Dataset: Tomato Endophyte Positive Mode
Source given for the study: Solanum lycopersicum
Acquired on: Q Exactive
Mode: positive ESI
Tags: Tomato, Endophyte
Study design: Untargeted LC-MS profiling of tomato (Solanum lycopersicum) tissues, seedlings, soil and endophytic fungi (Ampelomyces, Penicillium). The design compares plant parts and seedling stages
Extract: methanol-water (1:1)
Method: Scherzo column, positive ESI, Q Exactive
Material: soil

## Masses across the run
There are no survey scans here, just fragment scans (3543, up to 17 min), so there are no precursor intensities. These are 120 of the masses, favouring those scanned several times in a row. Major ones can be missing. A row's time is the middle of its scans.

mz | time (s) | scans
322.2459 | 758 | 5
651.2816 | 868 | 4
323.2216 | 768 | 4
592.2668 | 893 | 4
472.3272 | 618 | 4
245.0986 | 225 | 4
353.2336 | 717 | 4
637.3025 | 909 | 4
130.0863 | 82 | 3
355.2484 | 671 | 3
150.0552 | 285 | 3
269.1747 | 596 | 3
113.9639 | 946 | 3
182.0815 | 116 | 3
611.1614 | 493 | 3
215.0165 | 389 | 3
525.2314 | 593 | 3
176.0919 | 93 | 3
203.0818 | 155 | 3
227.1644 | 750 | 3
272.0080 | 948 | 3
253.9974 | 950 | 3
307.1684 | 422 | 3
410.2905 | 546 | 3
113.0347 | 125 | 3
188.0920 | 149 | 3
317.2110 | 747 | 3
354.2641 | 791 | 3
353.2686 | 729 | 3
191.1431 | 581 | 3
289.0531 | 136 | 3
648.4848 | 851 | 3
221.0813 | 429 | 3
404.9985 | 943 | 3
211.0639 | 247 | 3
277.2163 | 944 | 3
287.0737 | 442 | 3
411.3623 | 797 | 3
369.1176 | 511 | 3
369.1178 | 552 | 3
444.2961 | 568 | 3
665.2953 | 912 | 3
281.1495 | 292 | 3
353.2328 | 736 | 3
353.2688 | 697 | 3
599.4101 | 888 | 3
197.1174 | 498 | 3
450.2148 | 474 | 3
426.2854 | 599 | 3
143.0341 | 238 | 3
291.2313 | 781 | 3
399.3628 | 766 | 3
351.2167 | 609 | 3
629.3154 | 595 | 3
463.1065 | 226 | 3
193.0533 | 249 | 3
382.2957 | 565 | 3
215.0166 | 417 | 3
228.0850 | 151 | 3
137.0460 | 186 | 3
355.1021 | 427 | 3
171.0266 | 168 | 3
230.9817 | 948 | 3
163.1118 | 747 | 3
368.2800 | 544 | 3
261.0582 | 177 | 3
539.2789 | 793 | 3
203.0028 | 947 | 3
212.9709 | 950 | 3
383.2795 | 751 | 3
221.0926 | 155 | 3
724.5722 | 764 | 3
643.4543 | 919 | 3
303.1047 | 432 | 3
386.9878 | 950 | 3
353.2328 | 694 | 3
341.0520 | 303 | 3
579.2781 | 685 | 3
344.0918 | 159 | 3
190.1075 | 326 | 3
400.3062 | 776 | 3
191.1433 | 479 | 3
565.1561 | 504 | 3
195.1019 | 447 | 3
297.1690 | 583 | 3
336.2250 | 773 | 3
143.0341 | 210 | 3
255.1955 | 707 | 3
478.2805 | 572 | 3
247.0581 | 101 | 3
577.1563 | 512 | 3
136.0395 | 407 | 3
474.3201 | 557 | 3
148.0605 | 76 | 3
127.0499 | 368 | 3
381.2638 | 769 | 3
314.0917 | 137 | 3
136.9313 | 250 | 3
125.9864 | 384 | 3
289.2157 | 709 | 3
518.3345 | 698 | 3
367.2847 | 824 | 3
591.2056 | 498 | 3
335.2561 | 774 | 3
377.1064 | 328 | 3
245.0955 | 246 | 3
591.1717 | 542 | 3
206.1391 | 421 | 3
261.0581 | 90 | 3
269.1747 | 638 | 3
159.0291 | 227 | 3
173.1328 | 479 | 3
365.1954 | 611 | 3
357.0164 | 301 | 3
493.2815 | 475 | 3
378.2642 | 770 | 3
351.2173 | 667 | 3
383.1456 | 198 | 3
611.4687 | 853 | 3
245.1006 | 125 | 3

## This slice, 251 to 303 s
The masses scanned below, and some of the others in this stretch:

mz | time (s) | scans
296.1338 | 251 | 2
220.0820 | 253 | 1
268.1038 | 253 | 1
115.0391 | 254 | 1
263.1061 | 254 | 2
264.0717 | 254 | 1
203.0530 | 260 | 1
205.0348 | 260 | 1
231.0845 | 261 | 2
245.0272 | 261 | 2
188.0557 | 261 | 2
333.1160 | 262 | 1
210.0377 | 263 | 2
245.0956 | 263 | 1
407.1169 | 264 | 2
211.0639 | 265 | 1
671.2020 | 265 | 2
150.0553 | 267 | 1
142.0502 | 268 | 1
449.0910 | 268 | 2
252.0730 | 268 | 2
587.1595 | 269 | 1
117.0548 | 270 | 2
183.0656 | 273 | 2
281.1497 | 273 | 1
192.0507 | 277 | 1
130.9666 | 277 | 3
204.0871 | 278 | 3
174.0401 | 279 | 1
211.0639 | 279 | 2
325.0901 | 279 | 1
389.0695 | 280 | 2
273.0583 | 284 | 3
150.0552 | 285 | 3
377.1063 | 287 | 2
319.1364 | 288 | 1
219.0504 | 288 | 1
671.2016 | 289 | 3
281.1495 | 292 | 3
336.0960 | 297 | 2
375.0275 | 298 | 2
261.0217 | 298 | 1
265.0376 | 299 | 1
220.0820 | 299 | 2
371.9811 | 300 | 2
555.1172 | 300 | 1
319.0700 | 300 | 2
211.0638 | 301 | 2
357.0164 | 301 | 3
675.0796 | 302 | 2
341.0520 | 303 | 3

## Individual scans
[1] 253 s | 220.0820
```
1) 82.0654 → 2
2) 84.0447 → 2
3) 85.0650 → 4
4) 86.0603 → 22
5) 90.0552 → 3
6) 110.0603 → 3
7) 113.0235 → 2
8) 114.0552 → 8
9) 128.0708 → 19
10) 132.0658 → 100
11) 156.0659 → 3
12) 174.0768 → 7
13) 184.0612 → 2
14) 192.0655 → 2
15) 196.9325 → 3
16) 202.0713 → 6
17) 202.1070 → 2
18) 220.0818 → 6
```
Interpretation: [M+H]+ of C8H13NO6, probably 2-(1-carboxyethylamino)pentanedioic acid, CC(NC(CCC(=O)O)C(=O)O)C(=O)O.
Annotated peaks: 85.0650 = C5H9O+ (C3H5NO5 lost) | 86.0603 = C4H8NO+ (C4H6O5 lost) | 114.0552 = C5H8NO2+ (C3H6O4 lost) | 128.0708 = C6H10NO2+ (C2H4O4 lost) | 132.0658 = C5H10NO3+ (C3H4O3 lost) | 174.0768 = C7H12NO4+ (CH2O2 lost) | 202.0713 = C8H12NO5+ (H2O lost) | 220.0818 = C8H14NO6+ precursor
Candidates for C8H13NO6 [M+H]+, with the chance of each: 2-(1-carboxyethylamino)pentanedioic acid, CC(NC(CCC(=O)O)C(=O)O)C(=O)O (76%) | 2-(1-carboxypropan-2-ylamino)butanedioic acid, CC(CC(=O)O)NC(CC(=O)O)C(=O)O (4%) | none of these (20%)

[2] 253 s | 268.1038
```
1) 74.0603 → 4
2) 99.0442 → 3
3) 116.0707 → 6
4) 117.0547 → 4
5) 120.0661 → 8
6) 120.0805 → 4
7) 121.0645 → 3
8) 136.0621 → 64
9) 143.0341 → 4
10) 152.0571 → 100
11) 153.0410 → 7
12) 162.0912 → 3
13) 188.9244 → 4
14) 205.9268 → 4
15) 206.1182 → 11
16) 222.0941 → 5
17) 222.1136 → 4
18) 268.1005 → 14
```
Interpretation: Ion C10H14N5O4+, likely [M+H]+ of C10H13N5O4; structure open.
Annotated peaks: 116.0707 = C5H10NO2+ (C5H4N4O2 lost) | 120.0661 = C4H10NO3+ (C6H4N4O lost) | 120.0805 = C8H10N+ (C2H4N4O4 lost) | 136.0621 = C5H6N5+ (C5H8O4 lost) | 152.0571 = C5H6N5O+ (C5H8O3 lost) | 153.0410 = C5H5N4O2+ (C5H9NO2 lost)
Candidates for C10H13N5O4 [M+H]+, with the chance of each: 2'-Deoxyguanosine, N=c1nc(O)c2ncn(C3CC(O)C(CO)O3)c2[nH]1 (10%) | Nc1nc(=O)c2ncn(C3OC(CO)CC3O)c2[nH]1 (4%) | none of these (86%)

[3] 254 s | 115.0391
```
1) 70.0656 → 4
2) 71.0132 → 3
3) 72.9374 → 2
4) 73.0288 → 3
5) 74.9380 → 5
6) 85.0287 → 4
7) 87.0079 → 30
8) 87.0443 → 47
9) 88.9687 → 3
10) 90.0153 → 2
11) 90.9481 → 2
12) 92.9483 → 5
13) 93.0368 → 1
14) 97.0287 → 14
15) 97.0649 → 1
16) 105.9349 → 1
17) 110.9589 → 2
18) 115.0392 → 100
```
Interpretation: Ion C5H7O3+, likely [M+H]+ of C5H6O3; structure open.
Annotated peaks: 71.0132 = C3H3O2+ (C2H4O lost) | 73.0288 = C3H5O2+ (C2H2O lost) | 85.0287 = C4H5O2+ (CH2O lost) | 87.0079 = C3H3O3+ (C2H4 lost) | 87.0443 = C4H7O2+ (CO lost) | 97.0287 = C5H5O2+ (H2O lost) | 115.0392 = C5H7O3+ precursor
Candidates for C5H6O3 [M+H]+, with the chance of each: 2,3-dihydro-1,4-dioxepin-5-one, O=C1C=COCCO1 (10%) | 2H-pyran-4,5-diol, OC1=CCOC=C1O (3%) | none of these (87%)

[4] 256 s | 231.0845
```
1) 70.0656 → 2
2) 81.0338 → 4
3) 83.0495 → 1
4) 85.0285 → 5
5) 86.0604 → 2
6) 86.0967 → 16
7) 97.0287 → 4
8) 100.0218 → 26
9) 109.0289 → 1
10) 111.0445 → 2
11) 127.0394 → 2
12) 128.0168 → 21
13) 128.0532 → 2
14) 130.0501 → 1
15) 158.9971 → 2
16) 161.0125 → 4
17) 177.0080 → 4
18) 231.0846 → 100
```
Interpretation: Fragments with one fitting formula: 86.0604 C4H8NO+, 85.0285 C4H5O2+, 81.0338 C5H5O+, 70.0656 C4H8N+. No formula scored well. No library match.

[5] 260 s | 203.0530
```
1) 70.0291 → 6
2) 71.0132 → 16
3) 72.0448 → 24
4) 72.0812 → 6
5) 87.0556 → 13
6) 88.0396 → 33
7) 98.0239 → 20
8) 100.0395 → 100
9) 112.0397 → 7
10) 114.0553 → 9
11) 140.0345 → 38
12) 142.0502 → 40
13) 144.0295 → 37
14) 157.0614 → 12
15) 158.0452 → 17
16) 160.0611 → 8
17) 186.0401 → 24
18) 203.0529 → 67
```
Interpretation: Tentative composition C6H12NaO6+. This scan alone may not settle the call. Some main peaks are unassigned, so the spectrum may be mixed.

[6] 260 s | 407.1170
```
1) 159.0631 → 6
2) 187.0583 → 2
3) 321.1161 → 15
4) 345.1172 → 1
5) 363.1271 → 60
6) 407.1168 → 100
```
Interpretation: Ion C14H24NaO12+, likely [M+Na]+ of C14H24O12; structure open.
Annotated peaks: 159.0631 = C5H12NaO4+ | 321.1161 = C11H22NaO9+ (C3H2O3 lost) | 363.1271 = C13H24NaO10+ (CO2 lost) | 407.1168 = C14H24NaO12+ precursor

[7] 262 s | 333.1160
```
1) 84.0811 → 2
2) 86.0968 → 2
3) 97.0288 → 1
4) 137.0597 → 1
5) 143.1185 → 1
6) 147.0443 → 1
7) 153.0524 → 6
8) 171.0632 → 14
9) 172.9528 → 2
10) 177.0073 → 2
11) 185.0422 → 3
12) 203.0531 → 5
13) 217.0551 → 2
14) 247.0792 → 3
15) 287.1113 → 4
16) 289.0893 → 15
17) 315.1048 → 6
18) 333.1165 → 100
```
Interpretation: Precursor loses H2O to 315.1048, CH2O2 to 287.1113, C6H10O5 to 171.0632, C6H12O6 to 153.0524. Fragments with one fitting formula: 143.1185 C7H15N2O+, 97.0288 C5H5O2+, 86.0968 C5H12N+, 84.0811 C5H10N+. No formula scored well. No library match.

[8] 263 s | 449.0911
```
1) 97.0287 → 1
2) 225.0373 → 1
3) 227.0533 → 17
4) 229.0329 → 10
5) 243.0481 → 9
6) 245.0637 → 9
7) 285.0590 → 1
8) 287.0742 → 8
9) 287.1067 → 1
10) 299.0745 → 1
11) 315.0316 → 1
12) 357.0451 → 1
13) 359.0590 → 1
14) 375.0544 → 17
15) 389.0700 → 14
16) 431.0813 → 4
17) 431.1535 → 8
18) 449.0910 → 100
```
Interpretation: Ion C15H22NaO14+, likely [M+Na]+ of C15H22O14; structure open.
Annotated peaks: 97.0287 = C5H5O2+ | 225.0373 = C8H10NaO6+ | 227.0533 = C8H12NaO6+ | 229.0329 = C7H10NaO7+ | 243.0481 = C8H12NaO7+ | 245.0637 = C8H14NaO7+ | 285.0590 = C10H14NaO8+ (C5H8O6 lost) | 287.0742 = C10H16NaO8+ (C5H6O6 lost) | 299.0745 = C11H16NaO8+ (C4H6O6 lost) | 315.0316 = C10H12NaO10+ (C5H10O4 lost) | 359.0590 = C12H16NaO11+ (C3H6O3 lost) | 389.0700 = C13H18NaO12+ (C2H4O2 lost) | 431.0813 = C15H20NaO13+ (H2O lost) | 449.0910 = C15H22NaO14+ precursor

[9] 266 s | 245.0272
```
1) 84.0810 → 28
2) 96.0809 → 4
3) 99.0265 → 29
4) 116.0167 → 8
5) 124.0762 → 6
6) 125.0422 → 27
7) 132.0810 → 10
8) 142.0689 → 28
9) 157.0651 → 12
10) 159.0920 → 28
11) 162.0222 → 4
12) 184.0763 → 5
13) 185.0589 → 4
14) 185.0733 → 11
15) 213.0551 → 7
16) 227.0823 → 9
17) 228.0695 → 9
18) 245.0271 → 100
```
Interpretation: No formula scored well. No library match.

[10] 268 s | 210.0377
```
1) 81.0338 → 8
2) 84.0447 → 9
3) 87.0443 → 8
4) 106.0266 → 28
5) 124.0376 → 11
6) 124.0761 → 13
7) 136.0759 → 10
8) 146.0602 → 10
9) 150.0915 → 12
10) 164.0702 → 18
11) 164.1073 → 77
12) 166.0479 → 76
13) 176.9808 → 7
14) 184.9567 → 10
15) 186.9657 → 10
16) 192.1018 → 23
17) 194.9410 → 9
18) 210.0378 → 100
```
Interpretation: Ion C7H9NNaO5+, likely [M+Na]+ of C7H9NO5; structure open.

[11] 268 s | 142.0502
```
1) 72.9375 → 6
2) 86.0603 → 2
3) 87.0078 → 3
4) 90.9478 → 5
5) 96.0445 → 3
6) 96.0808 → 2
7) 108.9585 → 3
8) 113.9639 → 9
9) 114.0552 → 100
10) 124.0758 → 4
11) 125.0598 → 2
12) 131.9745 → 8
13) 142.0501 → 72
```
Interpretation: Tentative composition C6H8NO3+.
Annotated peaks: 114.0552 = C5H8NO2+ (CO lost) | 142.0501 = C6H8NO3+ precursor

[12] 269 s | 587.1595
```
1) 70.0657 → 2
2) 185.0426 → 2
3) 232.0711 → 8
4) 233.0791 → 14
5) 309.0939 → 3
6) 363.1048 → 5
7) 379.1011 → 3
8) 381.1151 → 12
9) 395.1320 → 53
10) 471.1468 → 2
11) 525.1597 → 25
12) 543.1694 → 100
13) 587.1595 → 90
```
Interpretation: Ion C23H32NaO16+, likely [M+Na]+ of C23H32O16; structure open.
Annotated peaks: 233.0791 = C11H14NaO4+ | 363.1048 = C16H20NaO8+ | 381.1151 = C16H22NaO9+ | 395.1320 = C17H24NaO9+ (C6H8O7 lost) | 525.1597 = C22H30NaO13+ (CH2O3 lost) | 543.1694 = C22H32NaO14+ (CO2 lost) | 587.1595 = C23H32NaO16+ precursor

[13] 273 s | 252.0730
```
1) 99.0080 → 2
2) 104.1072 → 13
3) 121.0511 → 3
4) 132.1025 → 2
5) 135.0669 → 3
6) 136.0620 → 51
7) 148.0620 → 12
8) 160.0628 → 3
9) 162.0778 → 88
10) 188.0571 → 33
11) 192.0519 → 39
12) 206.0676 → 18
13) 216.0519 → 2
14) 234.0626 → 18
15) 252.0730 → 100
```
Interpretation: Tentatively 2-(9H-purin-6-ylamino)butanedioic acid, O=C(O)CC(Nc1ncnc2[nH]cnc12)C(=O)O (C9H9N5O4, [M+H]+). Likely class: Carboxylic acids and derivatives.
Annotated peaks: 136.0620 = C5H6N5+ (C4H4O4 lost) | 148.0620 = C6H6N5+ (C3H4O4 lost) | 162.0778 = C7H8N5+ (C2H2O4 lost) | 188.0571 = C8H6N5O+ (CH2O2 + H2O lost) | 192.0519 = C7H6N5O2+ (C2H4O2 lost) | 206.0676 = C8H8N5O2+ (CH2O2 lost) | 234.0626 = C9H8N5O3+ (H2O lost) | 252.0730 = C9H10N5O4+ precursor
Candidates for C9H9N5O4 [M+H]+, with the chance of each: 2-(9H-purin-6-ylamino)butanedioic acid, O=C(O)CC(Nc1ncnc2[nH]cnc12)C(=O)O (60%) | none of these (40%)

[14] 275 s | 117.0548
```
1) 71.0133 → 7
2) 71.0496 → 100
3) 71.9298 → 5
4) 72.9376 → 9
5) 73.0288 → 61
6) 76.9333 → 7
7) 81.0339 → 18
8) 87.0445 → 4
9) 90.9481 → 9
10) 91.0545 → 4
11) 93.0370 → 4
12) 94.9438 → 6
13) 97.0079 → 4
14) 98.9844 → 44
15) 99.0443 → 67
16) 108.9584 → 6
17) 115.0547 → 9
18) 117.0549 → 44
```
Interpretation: Ion C5H9O3+, likely [M+H]+ of C5H8O3; structure open.
Annotated peaks: 71.0133 = C3H3O2+ (C2H6O lost) | 71.0496 = C4H7O+ (CH2O2 lost) | 73.0288 = C3H5O2+ (C2H4O lost) | 81.0339 = C5H5O+ (2 H2O lost) | 87.0445 = C4H7O2+ (CH2O lost) | 99.0443 = C5H7O2+ (H2O lost) | 117.0549 = C5H9O3+ precursor

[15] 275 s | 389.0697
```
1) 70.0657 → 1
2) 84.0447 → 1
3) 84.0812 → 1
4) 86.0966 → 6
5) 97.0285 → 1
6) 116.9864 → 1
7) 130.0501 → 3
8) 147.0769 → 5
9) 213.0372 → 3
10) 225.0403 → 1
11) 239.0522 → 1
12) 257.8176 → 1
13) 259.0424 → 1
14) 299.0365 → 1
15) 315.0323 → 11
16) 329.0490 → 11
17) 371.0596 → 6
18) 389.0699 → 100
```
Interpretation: Precursor loses H2O to 371.0596, C2H4O2 to 329.0490, C6H8O6 to 213.0372. Fragments with one fitting formula: 147.0769 C5H11N2O3+, 130.0501 C5H8NO3+, 97.0285 C5H5O2+, 86.0966 C5H12N+, 84.0812 C5H10N+, 84.0447 C4H6NO+, 70.0657 C4H8N+. Often a marker: 86.0966 (leucine or isoleucine immonium); isomers are possible. Tentative formulas, best first: C12H17N6O5S2+, score 0.10. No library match.

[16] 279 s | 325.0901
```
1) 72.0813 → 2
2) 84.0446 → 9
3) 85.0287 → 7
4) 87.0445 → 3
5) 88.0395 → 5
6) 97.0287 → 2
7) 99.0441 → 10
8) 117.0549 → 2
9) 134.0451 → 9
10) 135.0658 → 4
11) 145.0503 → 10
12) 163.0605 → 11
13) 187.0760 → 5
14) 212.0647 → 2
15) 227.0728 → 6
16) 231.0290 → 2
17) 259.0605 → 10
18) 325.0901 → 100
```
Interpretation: Fragments with one fitting formula: 117.0549 C5H9O3+, 99.0441 C5H7O2+, 97.0287 C5H5O2+, 88.0395 C3H6NO2+, 87.0445 C4H7O2+, 85.0287 C4H5O2+, 84.0446 C4H6NO+, 72.0813 C4H10N+. Often a marker: 84.0446 (glutamate or glutamine fragment); isomers are possible. No formula scored well. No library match.

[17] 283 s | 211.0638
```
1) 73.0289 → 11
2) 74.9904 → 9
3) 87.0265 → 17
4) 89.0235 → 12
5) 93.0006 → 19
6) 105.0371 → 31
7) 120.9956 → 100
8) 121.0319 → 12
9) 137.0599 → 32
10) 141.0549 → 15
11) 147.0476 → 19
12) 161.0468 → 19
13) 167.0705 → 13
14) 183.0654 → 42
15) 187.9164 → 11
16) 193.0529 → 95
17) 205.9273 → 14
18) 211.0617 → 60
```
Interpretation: Precursor loses H2O to 193.0529, CH2O2 + H2O to 147.0476. Fragments with one fitting formula: 89.0235 C3H5O3+, 73.0289 C3H5O2+. No formula scored well. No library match.

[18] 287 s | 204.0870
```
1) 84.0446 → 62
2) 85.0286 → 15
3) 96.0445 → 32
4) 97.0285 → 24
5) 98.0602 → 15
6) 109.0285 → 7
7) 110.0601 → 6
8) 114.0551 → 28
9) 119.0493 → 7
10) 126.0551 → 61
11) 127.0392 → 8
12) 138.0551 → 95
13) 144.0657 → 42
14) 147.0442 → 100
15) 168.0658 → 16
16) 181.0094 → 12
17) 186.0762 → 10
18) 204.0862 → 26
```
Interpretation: Composition C8H14NO5+; not identified further. Likely class: Organooxygen compounds.
Annotated peaks: 84.0446 = C4H6NO+ (C4H8O4 lost) | 85.0286 = C4H5O2+ (C4H9NO3 lost) | 96.0445 = C5H6NO+ (C3H8O4 lost) | 97.0285 = C5H5O2+ (C3H9NO3 lost) | 98.0602 = C5H8NO+ (C3H6O4 lost) | 109.0285 = C6H5O2+ | 110.0601 = C6H8NO+ (C2H6O4 lost) | 114.0551 = C5H8NO2+ (C3H6O3 lost) | 126.0551 = C6H8NO2+ (C2H6O3 lost) | 127.0392 = C6H7O3+ (C2H7NO2 lost) | 138.0551 = C7H8NO2+ | 144.0657 = C6H10NO3+ (C2H4O2 lost) | 168.0658 = C8H10NO3+ (2 H2O lost) | 186.0762 = C8H12NO4+ (H2O lost) | 204.0862 = C8H14NO5+ precursor

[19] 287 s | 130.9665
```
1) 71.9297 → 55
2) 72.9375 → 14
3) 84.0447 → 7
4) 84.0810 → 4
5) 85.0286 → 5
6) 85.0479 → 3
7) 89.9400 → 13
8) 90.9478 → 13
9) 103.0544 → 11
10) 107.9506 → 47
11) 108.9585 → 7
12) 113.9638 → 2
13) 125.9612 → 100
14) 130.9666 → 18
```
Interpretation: Likely inorganic or metal-containing ion.

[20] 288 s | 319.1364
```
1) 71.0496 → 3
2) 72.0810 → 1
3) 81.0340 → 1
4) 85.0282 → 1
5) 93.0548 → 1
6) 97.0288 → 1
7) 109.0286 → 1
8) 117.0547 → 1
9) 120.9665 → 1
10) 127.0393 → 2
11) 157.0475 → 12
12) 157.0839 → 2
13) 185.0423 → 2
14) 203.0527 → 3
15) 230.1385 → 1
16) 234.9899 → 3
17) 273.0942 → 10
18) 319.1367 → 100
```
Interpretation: Ion C12H24NaO8+, likely [M+Na]+ of C12H24O8; structure open.
Annotated peaks: 71.0496 = C4H7O+ | 81.0340 = C5H5O+ | 85.0282 = C4H5O2+ | 93.0548 = C3H9O3+ | 97.0288 = C5H5O2+ | 109.0286 = C6H5O2+ | 117.0547 = C5H9O3+ | 127.0393 = C6H7O3+ | 157.0475 = C5H10NaO4+ (C7H14O4 lost) | 157.0839 = C6H14NaO3+ (C6H10O5 lost) | 185.0423 = C6H10NaO5+ (C6H14O3 lost) | 203.0527 = C6H12NaO6+ (C6H12O2 lost) | 273.0942 = C10H18NaO7+ (C2H6O lost) | 319.1367 = C12H24NaO8+ precursor

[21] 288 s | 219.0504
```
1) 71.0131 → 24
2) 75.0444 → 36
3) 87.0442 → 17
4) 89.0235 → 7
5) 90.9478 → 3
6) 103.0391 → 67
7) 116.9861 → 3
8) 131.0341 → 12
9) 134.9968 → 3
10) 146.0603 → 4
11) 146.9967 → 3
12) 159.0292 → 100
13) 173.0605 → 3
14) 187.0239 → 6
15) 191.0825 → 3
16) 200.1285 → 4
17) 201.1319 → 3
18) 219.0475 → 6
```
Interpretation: Ion C8H11O7+, likely [M+H]+ of C8H10O7; structure open.
Annotated peaks: 71.0131 = C3H3O2+ (C5H8O5 lost) | 75.0444 = C3H7O2+ (C5H4O5 lost) | 87.0442 = C4H7O2+ (C4H4O5 lost) | 89.0235 = C3H5O3+ (C5H6O4 lost) | 103.0391 = C4H7O3+ (C4H4O4 lost) | 131.0341 = C5H7O4+ (C3H4O3 lost) | 159.0292 = C6H7O5+ (C2H4O2 lost) | 187.0239 = C7H7O6+ (CH4O lost)

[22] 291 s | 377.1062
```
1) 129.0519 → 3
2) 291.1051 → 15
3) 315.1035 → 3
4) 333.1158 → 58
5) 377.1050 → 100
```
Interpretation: Ion C13H22NaO11+, likely [M+Na]+ of C13H22O11; structure open.
Annotated peaks: 129.0519 = C4H10NaO3+ | 291.1051 = C10H20NaO8+ (C3H2O3 lost) | 333.1158 = C12H22NaO9+ (CO2 lost) | 377.1050 = C13H22NaO11+ precursor

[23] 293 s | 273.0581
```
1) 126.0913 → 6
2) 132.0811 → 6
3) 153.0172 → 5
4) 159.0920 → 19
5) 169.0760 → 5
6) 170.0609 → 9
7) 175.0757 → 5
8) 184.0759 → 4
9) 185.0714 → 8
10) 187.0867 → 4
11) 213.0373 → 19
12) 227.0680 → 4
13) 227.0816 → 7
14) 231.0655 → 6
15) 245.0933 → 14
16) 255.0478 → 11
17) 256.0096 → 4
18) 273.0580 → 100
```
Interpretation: Ion C9H14NaO8+, likely [M+Na]+ of C9H14O8; structure open.

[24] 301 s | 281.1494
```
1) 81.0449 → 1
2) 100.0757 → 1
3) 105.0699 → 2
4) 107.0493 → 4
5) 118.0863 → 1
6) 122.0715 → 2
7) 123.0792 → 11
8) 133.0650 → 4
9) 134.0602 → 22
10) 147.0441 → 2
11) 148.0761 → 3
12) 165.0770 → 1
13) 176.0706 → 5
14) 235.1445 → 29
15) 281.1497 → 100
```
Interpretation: Tentative composition C14H21N2O4+.
Annotated peaks: 105.0699 = C8H9+ (C6H12N2O4 lost) | 107.0493 = C7H7O+ (C7H14N2O3 lost) | 133.0650 = C9H9O+ (C5H12N2O3 lost) | 134.0602 = C8H8NO+ (C6H13NO3 lost) | 147.0441 = C9H7O2+ (C5H14N2O2 lost) | 148.0761 = C9H10NO+ (C5H11NO3 lost) | 176.0706 = C10H10NO2+ (C4H11NO2 lost) | 235.1445 = C13H19N2O2+ (CH2O2 lost) | 281.1497 = C14H21N2O4+ precursor
Candidates for C14H20N2O4 [M+H]+, with the chance of each: CCC(C)C(N=Cc1c(CO)cnc(C)c1O)C(=O)O (17%) | Val-Tyr, CC(C)C(N)C(=O)NC(Cc1ccc(O)cc1)C(=O)O (3%) | none of these (80%)

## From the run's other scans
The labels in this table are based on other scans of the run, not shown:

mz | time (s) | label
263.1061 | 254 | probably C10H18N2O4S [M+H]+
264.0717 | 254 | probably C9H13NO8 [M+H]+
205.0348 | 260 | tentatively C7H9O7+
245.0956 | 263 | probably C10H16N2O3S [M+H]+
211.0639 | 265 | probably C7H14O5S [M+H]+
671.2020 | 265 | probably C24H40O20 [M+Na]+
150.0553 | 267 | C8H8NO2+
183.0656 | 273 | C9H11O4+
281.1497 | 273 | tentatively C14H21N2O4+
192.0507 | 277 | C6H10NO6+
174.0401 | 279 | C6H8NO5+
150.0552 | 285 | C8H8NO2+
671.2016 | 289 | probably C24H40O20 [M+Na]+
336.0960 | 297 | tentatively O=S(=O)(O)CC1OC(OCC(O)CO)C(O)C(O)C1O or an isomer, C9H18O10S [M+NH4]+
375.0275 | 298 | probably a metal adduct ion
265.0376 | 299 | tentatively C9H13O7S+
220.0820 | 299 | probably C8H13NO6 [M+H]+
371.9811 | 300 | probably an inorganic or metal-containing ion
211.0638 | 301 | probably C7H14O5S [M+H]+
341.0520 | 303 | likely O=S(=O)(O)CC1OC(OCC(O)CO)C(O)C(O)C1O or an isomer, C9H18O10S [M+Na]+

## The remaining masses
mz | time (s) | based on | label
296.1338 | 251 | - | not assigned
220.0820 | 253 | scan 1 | likely 2-(1-carboxyethylamino)pentanedioic acid, C8H13NO6 [M+H]+
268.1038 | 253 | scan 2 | probably C10H13N5O4 [M+H]+
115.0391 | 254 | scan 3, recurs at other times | probably C5H6O3 [M+H]+ (perhaps background, or a peak's tail)
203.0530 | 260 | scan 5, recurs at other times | tentatively C6H12NaO6+ (the spectrum may be mixed) (perhaps background, or a peak's tail)
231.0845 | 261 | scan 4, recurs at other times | not assigned (perhaps background, or a peak's tail)
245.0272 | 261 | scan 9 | not assigned
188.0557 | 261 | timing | probably [M+H]+ of the molecule that gives 210.0377 (C7H9NO5)
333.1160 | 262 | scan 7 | not assigned
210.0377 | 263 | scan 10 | probably C7H9NO5 [M+Na]+
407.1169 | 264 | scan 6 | probably C14H24O12 [M+Na]+
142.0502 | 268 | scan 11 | tentatively C6H8NO3+
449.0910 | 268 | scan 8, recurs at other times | probably C15H22O14 [M+Na]+ (perhaps background, or a peak's tail)
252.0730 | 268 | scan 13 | tentatively 2-(9H-purin-6-ylamino)butanedioic acid, C9H9N5O4 [M+H]+
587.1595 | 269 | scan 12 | probably C23H32O16 [M+Na]+
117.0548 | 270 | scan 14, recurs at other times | probably C5H8O3 [M+H]+ (perhaps background, or a peak's tail)
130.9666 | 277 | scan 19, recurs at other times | probably an inorganic or metal-containing ion (perhaps background, or a peak's tail)
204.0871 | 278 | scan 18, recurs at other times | C8H14NO5+ (perhaps background, or a peak's tail)
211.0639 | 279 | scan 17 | not assigned
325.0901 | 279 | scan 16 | not assigned
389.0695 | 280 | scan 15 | not assigned
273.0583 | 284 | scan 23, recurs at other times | probably C9H14O8 [M+Na]+ (perhaps background, or a peak's tail)
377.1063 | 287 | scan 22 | probably C13H22O11 [M+Na]+
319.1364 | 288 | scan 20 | probably C12H24O8 [M+Na]+
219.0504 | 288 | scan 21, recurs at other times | probably C8H10O7 [M+H]+ (perhaps background, or a peak's tail)
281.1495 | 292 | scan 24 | tentatively C14H21N2O4+
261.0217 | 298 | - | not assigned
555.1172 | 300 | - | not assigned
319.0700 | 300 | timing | probably [M+H]+ of the molecule that gives 341.0520 (likely O=S(=O)(O)CC1OC(OCC(O)CO)C(O)C(O)C1O or an isomer)
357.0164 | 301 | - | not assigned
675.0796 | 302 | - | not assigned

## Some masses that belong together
- At 263 s, 2 masses probably come from one molecule, C7H9NO5: 210.0377 [M+Na]+ and 188.0557 [M+H]+.
- At 303 s, 2 masses probably come from one molecule, likely O=S(=O)(O)CC1OC(OCC(O)CO)C(O)C(O)C1O or an isomer (C9H18O10S): 341.0520 [M+Na]+ and 319.0700 [M+H]+.